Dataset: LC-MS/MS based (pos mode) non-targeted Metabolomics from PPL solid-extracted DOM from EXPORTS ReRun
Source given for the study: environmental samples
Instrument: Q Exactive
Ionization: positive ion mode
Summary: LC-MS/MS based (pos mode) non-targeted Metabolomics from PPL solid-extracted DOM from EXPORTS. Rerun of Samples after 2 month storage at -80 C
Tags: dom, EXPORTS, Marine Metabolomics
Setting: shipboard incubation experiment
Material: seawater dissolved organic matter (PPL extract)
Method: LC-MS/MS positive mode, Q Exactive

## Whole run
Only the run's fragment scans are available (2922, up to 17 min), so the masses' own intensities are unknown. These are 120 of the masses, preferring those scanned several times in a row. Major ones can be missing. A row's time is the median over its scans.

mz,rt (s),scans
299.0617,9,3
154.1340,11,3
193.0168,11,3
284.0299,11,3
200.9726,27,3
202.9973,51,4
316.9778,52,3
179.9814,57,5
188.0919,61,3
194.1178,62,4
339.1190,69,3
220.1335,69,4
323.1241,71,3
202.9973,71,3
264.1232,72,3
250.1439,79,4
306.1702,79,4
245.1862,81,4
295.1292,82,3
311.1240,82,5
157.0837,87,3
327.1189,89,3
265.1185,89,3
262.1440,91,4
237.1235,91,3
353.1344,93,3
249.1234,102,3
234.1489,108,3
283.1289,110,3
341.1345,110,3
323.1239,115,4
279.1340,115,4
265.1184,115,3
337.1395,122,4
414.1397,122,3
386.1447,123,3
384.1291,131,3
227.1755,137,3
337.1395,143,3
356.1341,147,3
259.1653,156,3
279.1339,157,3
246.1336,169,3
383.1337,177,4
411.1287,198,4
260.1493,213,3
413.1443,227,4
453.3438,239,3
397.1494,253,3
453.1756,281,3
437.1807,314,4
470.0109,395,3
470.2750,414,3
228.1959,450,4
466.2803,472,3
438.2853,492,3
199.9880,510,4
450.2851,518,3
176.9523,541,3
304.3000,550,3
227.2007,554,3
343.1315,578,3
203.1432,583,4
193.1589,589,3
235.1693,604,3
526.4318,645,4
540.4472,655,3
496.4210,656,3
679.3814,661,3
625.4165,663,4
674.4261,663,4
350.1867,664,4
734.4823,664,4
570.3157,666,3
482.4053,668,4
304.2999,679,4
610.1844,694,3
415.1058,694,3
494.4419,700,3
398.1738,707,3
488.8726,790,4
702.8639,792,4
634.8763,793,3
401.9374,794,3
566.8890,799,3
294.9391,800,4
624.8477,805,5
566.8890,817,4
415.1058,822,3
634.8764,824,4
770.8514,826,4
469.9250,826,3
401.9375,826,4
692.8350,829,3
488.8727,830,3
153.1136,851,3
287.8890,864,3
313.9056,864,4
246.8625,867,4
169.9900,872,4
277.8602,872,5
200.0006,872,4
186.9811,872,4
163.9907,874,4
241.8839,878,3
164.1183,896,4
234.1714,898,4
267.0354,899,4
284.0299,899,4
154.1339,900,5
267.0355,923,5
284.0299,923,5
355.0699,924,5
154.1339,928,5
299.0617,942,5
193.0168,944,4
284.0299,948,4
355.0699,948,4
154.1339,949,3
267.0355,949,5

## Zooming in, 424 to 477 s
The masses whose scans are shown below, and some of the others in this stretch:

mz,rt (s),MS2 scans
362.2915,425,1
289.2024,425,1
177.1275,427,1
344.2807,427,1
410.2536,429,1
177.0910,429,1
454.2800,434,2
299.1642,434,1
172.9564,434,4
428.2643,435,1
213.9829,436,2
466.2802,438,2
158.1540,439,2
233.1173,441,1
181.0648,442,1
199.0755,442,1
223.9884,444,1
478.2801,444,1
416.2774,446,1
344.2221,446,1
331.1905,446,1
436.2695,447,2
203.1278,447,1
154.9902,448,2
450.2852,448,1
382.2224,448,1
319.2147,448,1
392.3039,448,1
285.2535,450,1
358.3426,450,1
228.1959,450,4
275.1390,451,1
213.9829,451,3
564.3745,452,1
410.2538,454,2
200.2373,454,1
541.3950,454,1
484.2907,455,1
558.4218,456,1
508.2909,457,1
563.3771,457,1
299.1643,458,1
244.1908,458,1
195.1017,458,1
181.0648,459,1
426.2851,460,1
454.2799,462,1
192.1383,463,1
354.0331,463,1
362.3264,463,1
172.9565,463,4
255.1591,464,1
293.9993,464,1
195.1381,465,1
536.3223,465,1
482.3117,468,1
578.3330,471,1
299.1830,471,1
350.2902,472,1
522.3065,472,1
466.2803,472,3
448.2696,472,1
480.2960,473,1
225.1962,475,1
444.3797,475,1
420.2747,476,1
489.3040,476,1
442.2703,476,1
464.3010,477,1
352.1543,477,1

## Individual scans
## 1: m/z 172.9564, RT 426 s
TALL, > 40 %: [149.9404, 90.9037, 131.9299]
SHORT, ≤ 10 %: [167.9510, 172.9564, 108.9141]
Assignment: Likely inorganic or metal-containing ion. (p = 0.80)

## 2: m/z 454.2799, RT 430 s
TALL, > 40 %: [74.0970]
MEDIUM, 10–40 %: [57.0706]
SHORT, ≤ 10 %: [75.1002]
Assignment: Best ion formula, uncertain: C24H40NO7+. A better scan would help confirm this. (p = 0.71).
Fragment ions: 57.0706: C4H9+; 74.0970: C4H12N+

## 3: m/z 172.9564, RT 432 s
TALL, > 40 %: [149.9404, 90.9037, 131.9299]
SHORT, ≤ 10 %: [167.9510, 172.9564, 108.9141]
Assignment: Likely inorganic or metal-containing ion. (p = 0.80)

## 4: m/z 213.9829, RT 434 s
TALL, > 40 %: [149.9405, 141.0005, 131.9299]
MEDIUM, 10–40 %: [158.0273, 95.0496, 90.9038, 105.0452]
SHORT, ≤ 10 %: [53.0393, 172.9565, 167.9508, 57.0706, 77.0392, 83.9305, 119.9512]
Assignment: Likely inorganic or metal-containing ion. A better scan would help confirm this. (p = 0.78)

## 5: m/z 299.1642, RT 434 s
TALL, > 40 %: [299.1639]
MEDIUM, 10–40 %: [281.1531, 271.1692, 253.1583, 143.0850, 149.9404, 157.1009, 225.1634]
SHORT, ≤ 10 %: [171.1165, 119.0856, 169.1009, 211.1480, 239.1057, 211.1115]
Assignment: The ion is C19H23O3+. (p = 1.00).
Fragment ions: 119.0856: C9H11+; 143.0850: C11H11+; 157.1009: C12H13+; 169.1009: C13H13+; 171.1165: C13H15+; 211.1115: C15H15O+ (loss of C4H8O2); 211.1480: C16H19+ (loss of C3H4O3); 271.1692: C18H23O2+ (loss of CO); 299.1639: C19H23O3+ (precursor)

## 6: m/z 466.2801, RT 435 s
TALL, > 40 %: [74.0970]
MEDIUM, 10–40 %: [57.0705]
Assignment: Ranked ion formulas (unconfirmed): C25H40NO7+, score 0.79. Under C25H40NO7+: peaks explained: 74.0970 C4H12N+, 57.0705 C4H9+. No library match.

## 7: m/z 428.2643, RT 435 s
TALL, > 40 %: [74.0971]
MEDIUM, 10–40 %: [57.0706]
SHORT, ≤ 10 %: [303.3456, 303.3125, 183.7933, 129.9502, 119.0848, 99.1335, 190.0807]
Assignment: Best ion formula, uncertain: C22H38NO7+. (p = 0.83).
Fragment ions: 57.0706: C4H9+; 74.0971: C4H12N+

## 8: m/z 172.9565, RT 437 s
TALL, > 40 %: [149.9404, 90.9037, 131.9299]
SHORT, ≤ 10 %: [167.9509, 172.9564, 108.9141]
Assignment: Likely inorganic or metal-containing ion. (p = 0.80)

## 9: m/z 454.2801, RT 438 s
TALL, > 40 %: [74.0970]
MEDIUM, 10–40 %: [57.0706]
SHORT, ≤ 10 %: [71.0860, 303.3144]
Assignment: Best ion formula, uncertain: C24H40NO7+. A better scan would help confirm this. (p = 0.71).
Fragment ions: 57.0706: C4H9+; 74.0970: C4H12N+

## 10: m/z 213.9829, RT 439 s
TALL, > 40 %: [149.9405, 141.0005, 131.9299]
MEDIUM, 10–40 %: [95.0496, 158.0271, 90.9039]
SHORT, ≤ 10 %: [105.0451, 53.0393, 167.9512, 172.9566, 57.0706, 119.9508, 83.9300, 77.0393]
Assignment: Likely inorganic or metal-containing ion. A better scan would help confirm this. (p = 0.78)

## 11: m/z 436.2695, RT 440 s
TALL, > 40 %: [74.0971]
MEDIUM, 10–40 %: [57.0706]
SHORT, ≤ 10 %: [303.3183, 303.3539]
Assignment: Best ion formula, uncertain: C24H38NO6+. This ion alone may not settle the call. (p = 0.50).
Fragment ions: 57.0706: C4H9+; 74.0971: C4H12N+

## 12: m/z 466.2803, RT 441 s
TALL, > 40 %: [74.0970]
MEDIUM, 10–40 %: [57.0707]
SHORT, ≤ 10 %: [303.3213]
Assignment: Ranked ion formulas (unconfirmed): C25H40NO7+, score 0.58. Under C25H40NO7+: assigned ions: 74.0970 C4H12N+, 57.0707 C4H9+. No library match.

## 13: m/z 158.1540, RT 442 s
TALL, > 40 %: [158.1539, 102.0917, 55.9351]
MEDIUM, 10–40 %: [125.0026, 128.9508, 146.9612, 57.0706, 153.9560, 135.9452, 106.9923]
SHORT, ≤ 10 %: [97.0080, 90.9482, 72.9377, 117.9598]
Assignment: C9H20NO+; most likely C9H19NO as [M+H]+. No structure assigned.

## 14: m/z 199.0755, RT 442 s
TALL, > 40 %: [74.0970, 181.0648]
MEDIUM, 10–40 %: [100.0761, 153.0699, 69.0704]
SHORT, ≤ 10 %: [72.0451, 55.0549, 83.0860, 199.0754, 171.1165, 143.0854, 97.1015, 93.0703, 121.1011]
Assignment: C13H11O2+; most likely C13H10O2 as [M+H]+. No structure assigned.

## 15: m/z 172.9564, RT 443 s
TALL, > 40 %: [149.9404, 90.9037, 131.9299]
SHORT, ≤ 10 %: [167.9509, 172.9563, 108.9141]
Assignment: Likely inorganic or metal-containing ion. (p = 0.80)

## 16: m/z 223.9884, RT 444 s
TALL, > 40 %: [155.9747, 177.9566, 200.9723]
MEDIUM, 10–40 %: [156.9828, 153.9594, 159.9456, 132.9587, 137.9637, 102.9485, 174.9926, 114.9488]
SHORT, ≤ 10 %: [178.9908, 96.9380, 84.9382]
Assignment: Likely inorganic or metal-containing ion. (p = 0.80)

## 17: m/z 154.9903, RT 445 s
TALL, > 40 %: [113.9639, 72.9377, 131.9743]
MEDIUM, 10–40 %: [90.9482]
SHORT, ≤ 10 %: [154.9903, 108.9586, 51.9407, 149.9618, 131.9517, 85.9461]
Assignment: Likely inorganic or metal-containing ion. (p = 0.80)

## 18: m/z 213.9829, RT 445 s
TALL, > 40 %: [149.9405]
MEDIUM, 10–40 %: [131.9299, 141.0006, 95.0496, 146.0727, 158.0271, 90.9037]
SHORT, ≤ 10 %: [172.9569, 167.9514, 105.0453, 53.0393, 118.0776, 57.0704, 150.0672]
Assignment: Likely inorganic or metal-containing ion. A better scan would help confirm this. (p = 0.78)

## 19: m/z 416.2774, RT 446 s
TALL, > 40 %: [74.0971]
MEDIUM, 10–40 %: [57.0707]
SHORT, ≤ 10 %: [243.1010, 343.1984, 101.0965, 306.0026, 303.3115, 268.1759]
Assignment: The ion is C18H43NO7P+. A better scan would help confirm this. (p = 0.97).
Fragment ions: 57.0707: C4H9+

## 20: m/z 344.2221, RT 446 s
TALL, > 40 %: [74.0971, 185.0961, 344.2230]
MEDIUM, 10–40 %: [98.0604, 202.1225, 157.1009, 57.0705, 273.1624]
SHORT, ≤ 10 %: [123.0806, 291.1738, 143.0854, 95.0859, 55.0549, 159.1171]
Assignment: Best ion formula, uncertain: C21H30NO3+. (p = 0.85).
Fragment ions: 55.0549: C4H7+; 57.0705: C4H9+; 74.0971: C4H12N+; 95.0859: C7H11+; 98.0604: C5H8NO+; 123.0806: C8H11O+; 143.0854: C11H11+; 157.1009: C12H13+; 159.1171: C12H15+; 185.0961: C13H13O+; 202.1225: C13H16NO+; 344.2230: C21H30NO3+ (precursor)

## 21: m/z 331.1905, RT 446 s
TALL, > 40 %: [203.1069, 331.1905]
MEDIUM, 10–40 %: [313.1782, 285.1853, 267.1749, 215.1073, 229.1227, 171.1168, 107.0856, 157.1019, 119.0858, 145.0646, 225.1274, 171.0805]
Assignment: Tentatively 15-Hydroxy-7-oxodehydroabietic acid, CC(C)(O)c1ccc2c(c1)C(=O)CC1C(C)(C(=O)O)CCCC21C (C20H26O4, [M+H]+). (p = 0.50).
Fragment ions: 107.0856: C8H11+; 119.0858: C9H11+; 145.0646: C10H9O+; 157.1019: C12H13+; 171.0805: C12H11O+; 171.1168: C13H15+; 203.1069: C13H15O2+; 215.1073: C14H15O2+; 225.1274: C16H17O+; 229.1227: C15H17O2+; 267.1749: C19H23O+ (loss of CH2O2 + H2O); 285.1853: C19H25O2+ (loss of CH2O2); 331.1905: C20H27O4+ (precursor)
Structure candidates for C20H26O4 [M+H]+, most likely first: 15-Hydroxy-7-oxodehydroabietic acid, CC(C)(O)c1ccc2c(c1)C(=O)CC1C(C)(C(=O)O)CCCC21C: 0.50; other: 0.50

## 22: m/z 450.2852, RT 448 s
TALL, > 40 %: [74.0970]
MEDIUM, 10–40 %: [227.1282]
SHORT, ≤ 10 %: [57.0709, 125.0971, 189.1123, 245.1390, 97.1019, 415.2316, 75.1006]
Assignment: Ranked ion formulas (unconfirmed): C25H40NO6+, score 0.77. Under C25H40NO6+: peaks explained: 227.1282 C12H19O4+, 189.1123 C9H17O4+, 125.0971 C8H13O+, 74.0970 C4H12N+, 57.0709 C4H9+. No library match.

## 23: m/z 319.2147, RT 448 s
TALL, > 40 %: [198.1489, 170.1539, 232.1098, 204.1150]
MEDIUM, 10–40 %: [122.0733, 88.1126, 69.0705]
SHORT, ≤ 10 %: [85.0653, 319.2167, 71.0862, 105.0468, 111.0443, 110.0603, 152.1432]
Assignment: By mass alone: 88.1126 C5H14N+, 85.0653 C5H9O+, 71.0862 C5H11+, 69.0705 C5H9+. Formula: undetermined. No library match.

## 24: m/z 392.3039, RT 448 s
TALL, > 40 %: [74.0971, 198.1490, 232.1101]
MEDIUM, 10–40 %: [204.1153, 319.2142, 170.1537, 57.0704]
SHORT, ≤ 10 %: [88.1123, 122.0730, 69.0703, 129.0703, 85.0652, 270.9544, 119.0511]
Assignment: By mass alone: 88.1123 C5H14N+, 74.0971 C4H12N+, 57.0704 C4H9+. Formula: undetermined. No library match.

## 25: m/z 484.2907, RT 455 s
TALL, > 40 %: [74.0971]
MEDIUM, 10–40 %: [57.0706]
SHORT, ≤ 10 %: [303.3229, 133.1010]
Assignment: Best ion formula, uncertain: C25H42NO8+. A better scan would help confirm this. (p = 0.71).
Fragment ions: 57.0706: C4H9+; 74.0971: C4H12N+

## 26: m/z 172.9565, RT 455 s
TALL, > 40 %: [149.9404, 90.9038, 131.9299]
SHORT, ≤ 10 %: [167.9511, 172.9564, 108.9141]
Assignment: Likely inorganic or metal-containing ion. (p = 0.80)

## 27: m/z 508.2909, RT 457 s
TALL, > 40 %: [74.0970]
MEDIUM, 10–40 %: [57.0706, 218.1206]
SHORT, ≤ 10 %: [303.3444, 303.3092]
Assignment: Best ion formula, uncertain: C27H42NO8+. (p = 0.71).
Fragment ions: 57.0706: C4H9+; 74.0970: C4H12N+

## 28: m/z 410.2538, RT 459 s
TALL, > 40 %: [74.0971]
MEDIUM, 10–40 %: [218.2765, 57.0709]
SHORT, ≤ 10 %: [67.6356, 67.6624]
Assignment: The ion is C22H36NO6+. (p = 0.96).
Fragment ions: 57.0709: C4H9+; 74.0971: C4H12N+

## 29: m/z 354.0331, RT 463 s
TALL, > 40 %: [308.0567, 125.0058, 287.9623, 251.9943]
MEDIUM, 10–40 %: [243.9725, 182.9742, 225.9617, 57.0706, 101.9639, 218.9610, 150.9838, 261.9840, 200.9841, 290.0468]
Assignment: Likely inorganic or metal-containing ion. (p = 0.80)

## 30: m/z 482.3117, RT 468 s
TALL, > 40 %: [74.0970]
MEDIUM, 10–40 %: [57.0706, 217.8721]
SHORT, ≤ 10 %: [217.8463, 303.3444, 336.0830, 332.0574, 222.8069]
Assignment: By mass alone: 74.0970 C4H12N+. Ranked ion formulas (unconfirmed): C26H44NO7+, score 0.27. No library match.

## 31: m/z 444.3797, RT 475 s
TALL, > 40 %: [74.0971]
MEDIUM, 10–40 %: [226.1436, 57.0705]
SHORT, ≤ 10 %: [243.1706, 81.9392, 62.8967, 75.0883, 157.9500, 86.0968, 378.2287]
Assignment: Ranked ion formulas (unconfirmed): C24H50N3O4+, score 0.63. Top candidate: [M+H]+ of C24H49N3O4. Under C24H50N3O4+: peaks explained: 243.1706 C12H23N2O3+, 226.1436 C12H20NO3+, 74.0971 C4H12N+, 57.0705 C4H9+. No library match.

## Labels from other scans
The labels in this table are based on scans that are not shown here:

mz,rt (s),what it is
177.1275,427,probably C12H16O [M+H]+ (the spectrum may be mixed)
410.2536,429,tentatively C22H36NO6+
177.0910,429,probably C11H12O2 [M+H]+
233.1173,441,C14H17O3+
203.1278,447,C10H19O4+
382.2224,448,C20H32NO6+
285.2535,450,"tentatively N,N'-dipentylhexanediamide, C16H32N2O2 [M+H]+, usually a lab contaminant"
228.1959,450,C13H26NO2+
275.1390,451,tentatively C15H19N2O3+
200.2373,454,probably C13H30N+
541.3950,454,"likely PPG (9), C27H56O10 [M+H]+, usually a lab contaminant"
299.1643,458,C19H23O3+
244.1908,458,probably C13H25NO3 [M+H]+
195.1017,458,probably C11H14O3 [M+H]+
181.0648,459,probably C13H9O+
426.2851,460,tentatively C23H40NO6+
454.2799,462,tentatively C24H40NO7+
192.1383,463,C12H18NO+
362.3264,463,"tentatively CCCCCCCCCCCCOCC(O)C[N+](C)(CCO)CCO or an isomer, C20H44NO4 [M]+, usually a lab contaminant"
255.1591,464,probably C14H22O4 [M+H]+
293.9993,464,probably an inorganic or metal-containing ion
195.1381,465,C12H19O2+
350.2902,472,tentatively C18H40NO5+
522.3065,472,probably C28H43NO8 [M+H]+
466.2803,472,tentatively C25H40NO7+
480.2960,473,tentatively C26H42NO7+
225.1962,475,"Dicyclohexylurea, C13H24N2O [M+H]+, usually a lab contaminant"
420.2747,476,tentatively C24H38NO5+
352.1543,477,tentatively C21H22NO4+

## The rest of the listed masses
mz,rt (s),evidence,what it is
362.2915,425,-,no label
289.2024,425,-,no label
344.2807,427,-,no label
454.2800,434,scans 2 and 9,tentatively C24H40NO7+
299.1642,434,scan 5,C19H23O3+
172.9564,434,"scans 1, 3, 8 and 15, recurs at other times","probably an inorganic or metal-containing ion (perhaps background, or a peak's tail)"
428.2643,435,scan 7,tentatively C22H38NO7+
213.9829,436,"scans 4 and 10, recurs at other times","probably an inorganic or metal-containing ion (perhaps background, or a peak's tail)"
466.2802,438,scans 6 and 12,no label
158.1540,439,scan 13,probably C9H19NO [M+H]+
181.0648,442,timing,probably [M+H-H2O]+ of the molecule that gives 199.0755 (C13H10O2)
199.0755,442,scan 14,probably C13H10O2 [M+H]+
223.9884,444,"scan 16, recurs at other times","probably an inorganic or metal-containing ion (perhaps background, or a peak's tail)"
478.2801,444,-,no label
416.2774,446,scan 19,probably C18H43NO7P+
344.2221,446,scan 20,tentatively C21H30NO3+
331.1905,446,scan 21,"tentatively 15-Hydroxy-7-oxodehydroabietic acid, C20H26O4 [M+H]+"
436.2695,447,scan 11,tentatively C24H38NO6+
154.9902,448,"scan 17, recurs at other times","probably an inorganic or metal-containing ion (perhaps background, or a peak's tail)"
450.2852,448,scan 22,no label
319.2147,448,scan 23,no label
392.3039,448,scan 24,no label
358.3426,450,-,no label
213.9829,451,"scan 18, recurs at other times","probably an inorganic or metal-containing ion (perhaps background, or a peak's tail)"
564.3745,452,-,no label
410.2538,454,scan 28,C22H36NO6+
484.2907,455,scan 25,tentatively C25H42NO8+
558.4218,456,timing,"probably [M+NH4]+ of the molecule that gives 541.3950 (likely PPG (9)), usually a lab contaminant"
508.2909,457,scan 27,tentatively C27H42NO8+
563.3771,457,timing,"probably [M+Na]+ of the molecule that gives 541.3950 (likely PPG (9)), usually a lab contaminant"
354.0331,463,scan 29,probably an inorganic or metal-containing ion
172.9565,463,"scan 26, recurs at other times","probably an inorganic or metal-containing ion (perhaps background, or a peak's tail)"
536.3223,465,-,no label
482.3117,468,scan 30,no label
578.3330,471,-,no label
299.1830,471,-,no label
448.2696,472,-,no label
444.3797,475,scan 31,no label
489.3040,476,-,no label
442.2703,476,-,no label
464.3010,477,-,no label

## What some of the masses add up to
- At 442 s, 2 masses probably come from one molecule, C13H10O2: 199.0755 [M+H]+ and 181.0648 [M+H-H2O]+.
- At 454 s, 3 masses probably come from one molecule, likely PPG (9) (C27H56O10), usually a lab contaminant: 541.3950 [M+H]+, 563.3771 [M+Na]+ and 558.4218 [M+NH4]+.